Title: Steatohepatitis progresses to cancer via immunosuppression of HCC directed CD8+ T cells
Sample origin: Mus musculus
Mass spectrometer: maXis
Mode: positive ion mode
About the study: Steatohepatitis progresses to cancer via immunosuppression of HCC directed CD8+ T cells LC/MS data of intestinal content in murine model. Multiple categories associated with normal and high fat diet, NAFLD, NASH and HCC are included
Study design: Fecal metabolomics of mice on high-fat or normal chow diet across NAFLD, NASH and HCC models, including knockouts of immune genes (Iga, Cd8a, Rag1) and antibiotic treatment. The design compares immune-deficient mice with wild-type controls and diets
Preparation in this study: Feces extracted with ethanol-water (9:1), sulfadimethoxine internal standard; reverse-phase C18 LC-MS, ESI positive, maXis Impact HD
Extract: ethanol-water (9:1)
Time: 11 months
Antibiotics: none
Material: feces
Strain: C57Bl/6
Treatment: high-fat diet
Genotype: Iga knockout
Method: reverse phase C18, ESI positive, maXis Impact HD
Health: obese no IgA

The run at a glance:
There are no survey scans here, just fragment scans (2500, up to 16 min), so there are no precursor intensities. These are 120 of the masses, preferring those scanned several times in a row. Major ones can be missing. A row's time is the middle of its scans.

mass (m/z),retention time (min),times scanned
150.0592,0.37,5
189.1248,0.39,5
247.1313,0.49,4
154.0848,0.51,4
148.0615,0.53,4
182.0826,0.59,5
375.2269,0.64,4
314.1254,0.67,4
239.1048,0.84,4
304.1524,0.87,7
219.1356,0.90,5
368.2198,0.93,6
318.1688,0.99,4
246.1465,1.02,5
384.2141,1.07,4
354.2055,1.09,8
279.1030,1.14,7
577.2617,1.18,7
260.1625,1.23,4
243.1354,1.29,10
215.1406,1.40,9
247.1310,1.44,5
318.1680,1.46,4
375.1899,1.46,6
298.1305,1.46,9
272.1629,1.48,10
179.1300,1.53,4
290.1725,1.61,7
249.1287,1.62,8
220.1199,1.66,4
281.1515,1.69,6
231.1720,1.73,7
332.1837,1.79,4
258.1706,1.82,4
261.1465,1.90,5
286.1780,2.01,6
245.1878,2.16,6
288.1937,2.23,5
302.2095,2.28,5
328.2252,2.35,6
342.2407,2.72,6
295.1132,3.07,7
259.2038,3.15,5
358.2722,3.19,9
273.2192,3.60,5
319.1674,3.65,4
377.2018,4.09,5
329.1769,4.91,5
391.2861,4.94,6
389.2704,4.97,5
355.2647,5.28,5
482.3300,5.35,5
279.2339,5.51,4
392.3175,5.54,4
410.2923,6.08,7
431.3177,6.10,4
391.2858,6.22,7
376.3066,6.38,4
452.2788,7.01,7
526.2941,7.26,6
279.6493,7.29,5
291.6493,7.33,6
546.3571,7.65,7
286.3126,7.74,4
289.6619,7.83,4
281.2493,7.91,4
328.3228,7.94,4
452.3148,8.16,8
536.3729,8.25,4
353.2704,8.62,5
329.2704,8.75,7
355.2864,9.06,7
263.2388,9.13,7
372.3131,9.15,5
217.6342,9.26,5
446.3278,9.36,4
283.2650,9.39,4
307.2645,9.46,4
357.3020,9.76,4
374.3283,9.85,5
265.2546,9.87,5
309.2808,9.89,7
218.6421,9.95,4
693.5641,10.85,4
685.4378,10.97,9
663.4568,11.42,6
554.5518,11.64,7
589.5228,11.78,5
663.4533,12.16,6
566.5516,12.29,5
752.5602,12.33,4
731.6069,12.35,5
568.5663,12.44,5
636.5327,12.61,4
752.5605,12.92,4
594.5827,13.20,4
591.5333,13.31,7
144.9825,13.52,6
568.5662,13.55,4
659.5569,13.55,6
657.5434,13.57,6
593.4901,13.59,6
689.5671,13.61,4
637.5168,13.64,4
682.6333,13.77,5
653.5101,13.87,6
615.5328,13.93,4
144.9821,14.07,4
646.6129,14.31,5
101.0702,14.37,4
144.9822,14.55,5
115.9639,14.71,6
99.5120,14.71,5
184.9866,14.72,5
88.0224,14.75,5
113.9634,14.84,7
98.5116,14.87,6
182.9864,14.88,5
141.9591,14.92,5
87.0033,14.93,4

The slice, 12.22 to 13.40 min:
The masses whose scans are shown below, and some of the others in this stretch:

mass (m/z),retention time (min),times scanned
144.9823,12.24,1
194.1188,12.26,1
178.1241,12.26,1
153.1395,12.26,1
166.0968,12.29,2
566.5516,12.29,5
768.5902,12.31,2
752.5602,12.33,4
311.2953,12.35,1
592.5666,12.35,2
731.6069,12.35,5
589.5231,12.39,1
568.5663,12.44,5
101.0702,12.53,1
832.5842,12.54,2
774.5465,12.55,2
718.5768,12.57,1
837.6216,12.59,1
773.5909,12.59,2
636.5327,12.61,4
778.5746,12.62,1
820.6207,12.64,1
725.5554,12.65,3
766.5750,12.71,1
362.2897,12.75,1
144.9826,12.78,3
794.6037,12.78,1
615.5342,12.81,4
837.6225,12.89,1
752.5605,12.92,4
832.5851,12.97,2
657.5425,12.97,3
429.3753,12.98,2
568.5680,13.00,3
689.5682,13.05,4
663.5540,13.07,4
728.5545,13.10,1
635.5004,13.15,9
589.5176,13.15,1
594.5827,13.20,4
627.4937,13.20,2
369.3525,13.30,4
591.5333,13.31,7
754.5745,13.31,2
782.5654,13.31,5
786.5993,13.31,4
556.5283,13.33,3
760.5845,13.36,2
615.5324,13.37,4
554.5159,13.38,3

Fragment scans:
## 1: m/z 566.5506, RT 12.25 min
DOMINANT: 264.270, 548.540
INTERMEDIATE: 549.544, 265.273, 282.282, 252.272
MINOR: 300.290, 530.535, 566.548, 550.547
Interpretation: [M+H]+ of Cer 18:1;O2/18:0, C36H71NO3 (rule-based lipid annotation).

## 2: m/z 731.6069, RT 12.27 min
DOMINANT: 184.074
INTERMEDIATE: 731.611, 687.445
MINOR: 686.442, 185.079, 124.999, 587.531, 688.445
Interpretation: Fragments are those of a sphingomyelin. Mass fits SM 36:1;O2, C41H83N2O6P, as [M+H]+.

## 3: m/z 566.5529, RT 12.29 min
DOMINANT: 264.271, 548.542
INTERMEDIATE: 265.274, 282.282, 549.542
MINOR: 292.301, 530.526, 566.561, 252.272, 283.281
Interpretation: Cer 18:1;O2/18:0, C36H71NO3, [M+H]+; ceramide by its class-specific fragments.

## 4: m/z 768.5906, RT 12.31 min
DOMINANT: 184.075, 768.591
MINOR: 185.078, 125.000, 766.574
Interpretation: Composition C44H83NO7P+; not identified further. Class: Glycerophospholipids.

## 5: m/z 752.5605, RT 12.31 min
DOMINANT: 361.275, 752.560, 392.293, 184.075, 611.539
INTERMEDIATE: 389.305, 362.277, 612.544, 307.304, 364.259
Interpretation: Fragments: 612.544 C37H75NO3P+, 611.539 C41H71O3+, 389.305 C25H41O3+, 364.259 C18H39NO4P+, 361.275 C23H37O3+. Composition C43H79NO7P+; not identified further. Class: Glycerophospholipids.

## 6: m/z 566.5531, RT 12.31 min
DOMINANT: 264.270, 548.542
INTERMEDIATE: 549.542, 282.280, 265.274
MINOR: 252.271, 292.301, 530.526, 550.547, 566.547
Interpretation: Level 3: Cer 18:1;O2/18:0 | C36H71NO3 | [M+H]+.

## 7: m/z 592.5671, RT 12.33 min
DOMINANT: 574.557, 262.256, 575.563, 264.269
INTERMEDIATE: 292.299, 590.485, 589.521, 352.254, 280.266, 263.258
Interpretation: Assigned ions: 574.557 C38H72NO2+, 264.269 C18H34N+. Level 3: Cer 38:2;O2 | C38H73NO3 | [M+H]+.

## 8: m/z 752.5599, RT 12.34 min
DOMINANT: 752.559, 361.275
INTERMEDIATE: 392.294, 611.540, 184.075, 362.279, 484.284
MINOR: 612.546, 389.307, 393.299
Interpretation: Composition C43H79NO7P+; not identified further. Class: Glycerophospholipids.

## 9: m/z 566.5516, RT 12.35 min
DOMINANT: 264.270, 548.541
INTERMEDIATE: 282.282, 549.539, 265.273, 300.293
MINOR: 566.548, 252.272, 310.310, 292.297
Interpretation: Cer 18:1;O2/18:0, C36H71NO3, [M+H]+; ceramide by its class-specific fragments.

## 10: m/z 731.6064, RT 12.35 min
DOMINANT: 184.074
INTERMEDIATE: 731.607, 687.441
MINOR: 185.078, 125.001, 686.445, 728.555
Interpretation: SM 36:1;O2, C41H83N2O6P, [M+H]+; sphingomyelin by its class-specific fragments.

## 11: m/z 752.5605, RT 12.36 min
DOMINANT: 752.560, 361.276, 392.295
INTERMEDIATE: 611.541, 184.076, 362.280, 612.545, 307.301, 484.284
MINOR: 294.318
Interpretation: Composition C43H79NO7P+; not identified further. Class: Glycerophospholipids.

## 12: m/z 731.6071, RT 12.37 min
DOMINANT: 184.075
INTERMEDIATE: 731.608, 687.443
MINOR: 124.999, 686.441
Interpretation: SM 36:1;O2, C41H83N2O6P, [M+H]+; sphingomyelin by its class-specific fragments.

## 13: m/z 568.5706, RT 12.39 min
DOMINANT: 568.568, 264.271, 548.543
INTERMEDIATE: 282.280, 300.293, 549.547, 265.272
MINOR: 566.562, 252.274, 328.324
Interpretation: Tentative composition C36H74NO3+. This scan alone may not settle the call.

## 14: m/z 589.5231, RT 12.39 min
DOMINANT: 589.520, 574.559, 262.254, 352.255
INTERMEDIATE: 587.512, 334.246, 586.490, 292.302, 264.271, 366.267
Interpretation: Tentative composition C38H69O4+. This scan alone may not settle the call. Much of the strong signal is not assigned to this ion.

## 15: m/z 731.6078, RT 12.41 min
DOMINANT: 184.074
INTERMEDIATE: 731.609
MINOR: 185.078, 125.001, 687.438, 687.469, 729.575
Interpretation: sphingomyelin; SM 36:1;O2; C41H83N2O6P; [M+H]+.

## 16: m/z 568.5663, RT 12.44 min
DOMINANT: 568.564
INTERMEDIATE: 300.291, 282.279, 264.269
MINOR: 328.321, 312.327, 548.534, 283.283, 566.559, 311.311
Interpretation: Peaks explained: 328.321 C20H42NO2+, 312.327 C20H42NO+, 300.291 C18H38NO2+, 282.279 C18H36NO+, 264.269 C18H34N+. Probably Cer 36:0;O2, C36H73NO3, as [M+H]+.

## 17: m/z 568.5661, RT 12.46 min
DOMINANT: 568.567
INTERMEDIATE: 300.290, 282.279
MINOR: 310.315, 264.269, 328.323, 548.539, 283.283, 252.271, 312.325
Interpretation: Probably Cer 36:0;O2, C36H73NO3, as [M+H]+.

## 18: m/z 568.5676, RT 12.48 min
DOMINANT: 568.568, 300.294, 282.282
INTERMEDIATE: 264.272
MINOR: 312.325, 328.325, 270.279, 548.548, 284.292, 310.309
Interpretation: Assigned product ions: 312.325 C20H42NO+, 282.282 C18H36NO+. Composition C36H74NO3+; not identified further.

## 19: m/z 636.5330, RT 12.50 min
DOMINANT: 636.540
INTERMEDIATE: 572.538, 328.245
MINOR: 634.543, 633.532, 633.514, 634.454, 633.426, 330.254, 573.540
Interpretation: Tentative composition C39H71O6+. What was isolated is the M+1 isotope of that ion.

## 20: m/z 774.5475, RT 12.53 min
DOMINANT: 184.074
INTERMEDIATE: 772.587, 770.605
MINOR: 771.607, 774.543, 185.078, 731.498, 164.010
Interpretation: Tentative composition C45H77NO7P+. Class: Glycerophospholipids.

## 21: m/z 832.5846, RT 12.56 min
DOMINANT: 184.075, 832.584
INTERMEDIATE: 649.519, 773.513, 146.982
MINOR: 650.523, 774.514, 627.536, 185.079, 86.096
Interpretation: Precursor loses C3H9N to 773.513. Tentative composition C46H84NNaO8P+. Class: Glycerophospholipids.

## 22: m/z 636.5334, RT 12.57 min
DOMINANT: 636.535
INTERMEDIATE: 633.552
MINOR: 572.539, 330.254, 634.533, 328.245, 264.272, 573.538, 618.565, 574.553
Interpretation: Tentative composition C39H71O6+. What was isolated is the M+1 isotope of that ion.

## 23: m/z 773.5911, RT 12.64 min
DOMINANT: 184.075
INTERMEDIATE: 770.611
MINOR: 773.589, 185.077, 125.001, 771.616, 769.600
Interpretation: Tentative composition C43H83NO8P+.

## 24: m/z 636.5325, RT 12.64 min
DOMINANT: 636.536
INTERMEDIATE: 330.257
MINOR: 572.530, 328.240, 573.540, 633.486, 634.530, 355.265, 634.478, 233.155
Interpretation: Tentative composition C39H71O6+. What was isolated is the M+1 isotope of that ion.

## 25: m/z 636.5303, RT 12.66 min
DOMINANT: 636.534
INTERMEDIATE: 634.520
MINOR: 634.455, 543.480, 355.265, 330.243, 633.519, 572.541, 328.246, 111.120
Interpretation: No formula scored well. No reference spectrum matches.

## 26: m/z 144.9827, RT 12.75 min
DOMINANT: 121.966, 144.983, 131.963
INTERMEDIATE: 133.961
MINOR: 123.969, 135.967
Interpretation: Tentative composition C5H2N2NaS+. This scan alone may not settle the call. Much of the strong signal is not assigned to this ion.

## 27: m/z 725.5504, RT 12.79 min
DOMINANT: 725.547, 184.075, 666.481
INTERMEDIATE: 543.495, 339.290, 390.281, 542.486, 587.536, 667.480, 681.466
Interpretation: No formula scored well. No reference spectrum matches.

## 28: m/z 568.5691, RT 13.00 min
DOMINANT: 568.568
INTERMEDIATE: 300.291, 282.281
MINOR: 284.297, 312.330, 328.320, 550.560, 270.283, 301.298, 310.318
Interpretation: Composition C36H74NO3+; not identified further.

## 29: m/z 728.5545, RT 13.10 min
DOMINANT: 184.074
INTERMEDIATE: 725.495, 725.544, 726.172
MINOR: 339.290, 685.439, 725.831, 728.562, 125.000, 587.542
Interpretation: Assigned ions: 587.542 C39H71O3+, 339.290 C21H39O3+, 125.000 C2H6O4P+. Composition C41H79NO7P+; not identified further. Class: Glycerophospholipids.

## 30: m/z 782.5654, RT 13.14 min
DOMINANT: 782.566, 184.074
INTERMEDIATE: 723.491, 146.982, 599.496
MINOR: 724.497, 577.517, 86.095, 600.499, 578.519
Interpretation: Composition C42H82NNaO8P+; not identified further. Class: Glycerophospholipids.

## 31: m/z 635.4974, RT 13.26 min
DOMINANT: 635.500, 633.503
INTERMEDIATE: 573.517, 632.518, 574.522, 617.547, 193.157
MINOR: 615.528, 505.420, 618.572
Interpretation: No formula scored well. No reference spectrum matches.

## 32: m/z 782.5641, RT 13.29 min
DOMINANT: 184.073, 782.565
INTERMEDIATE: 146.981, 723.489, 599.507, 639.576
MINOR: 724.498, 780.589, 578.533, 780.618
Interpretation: Composition C42H82NNaO8P+; not identified further. Class: Glycerophospholipids.

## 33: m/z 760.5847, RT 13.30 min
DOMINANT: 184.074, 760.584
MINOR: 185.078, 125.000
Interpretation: PC 34:1, C42H82NO8P, [M+H]+; phosphatidylcholine by its class-specific fragments. Sum composition; the individual chains are not resolved.

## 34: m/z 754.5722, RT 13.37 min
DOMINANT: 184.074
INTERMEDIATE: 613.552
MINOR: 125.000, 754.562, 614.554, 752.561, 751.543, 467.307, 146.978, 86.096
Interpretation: Precursor loses C2H8NO4P to 613.552. Tentative composition C43H81NO7P+. This scan alone may not settle the call.

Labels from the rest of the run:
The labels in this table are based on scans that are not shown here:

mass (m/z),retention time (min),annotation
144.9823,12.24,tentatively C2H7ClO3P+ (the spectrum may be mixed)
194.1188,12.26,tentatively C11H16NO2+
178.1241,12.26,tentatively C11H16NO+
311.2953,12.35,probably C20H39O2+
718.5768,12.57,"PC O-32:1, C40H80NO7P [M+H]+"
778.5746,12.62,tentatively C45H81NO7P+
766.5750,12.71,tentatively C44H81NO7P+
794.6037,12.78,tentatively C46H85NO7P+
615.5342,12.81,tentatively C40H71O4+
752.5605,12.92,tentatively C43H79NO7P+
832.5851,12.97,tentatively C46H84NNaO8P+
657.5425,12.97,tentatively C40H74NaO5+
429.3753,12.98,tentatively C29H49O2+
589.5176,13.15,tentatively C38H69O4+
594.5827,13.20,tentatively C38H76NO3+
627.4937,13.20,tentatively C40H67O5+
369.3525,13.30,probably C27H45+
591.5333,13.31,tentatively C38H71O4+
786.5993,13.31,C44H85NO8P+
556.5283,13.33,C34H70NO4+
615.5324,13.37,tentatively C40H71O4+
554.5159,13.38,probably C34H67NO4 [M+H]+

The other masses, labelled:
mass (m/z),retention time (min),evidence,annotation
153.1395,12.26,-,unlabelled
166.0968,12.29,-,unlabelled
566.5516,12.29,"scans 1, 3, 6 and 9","Cer 18:1;O2/18:0, C36H71NO3 [M+H]+"
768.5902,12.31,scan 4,C44H83NO7P+
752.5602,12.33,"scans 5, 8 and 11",C43H79NO7P+
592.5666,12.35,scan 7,"Cer 38:2;O2, C38H73NO3 [M+H]+"
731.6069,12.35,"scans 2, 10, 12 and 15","SM 36:1;O2, C41H83N2O6P [M+H]+"
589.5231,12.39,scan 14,tentatively C38H69O4+ (the spectrum may be mixed)
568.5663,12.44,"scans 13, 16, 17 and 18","likely Cer 36:0;O2, C36H73NO3 [M+H]+"
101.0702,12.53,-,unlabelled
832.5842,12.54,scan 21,tentatively C46H84NNaO8P+
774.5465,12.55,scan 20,tentatively C45H77NO7P+
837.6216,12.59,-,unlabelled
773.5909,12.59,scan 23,perhaps an isotope peak of C43H83NO8P+
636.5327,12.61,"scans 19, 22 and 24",perhaps an isotope peak of C39H71O6+
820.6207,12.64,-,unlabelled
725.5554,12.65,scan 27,unlabelled
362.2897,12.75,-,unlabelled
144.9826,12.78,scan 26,tentatively C5H2N2NaS+ (the spectrum may be mixed)
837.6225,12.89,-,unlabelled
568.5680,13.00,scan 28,C36H74NO3+
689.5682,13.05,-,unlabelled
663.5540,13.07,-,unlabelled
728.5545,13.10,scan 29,C41H79NO7P+
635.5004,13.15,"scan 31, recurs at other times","unlabelled (perhaps background, or a peak's tail)"
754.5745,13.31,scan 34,tentatively C43H81NO7P+
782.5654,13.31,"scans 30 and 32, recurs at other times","C42H82NNaO8P+ (perhaps background, or a peak's tail)"
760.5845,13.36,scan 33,"PC 34:1, C42H82NO8P [M+H]+"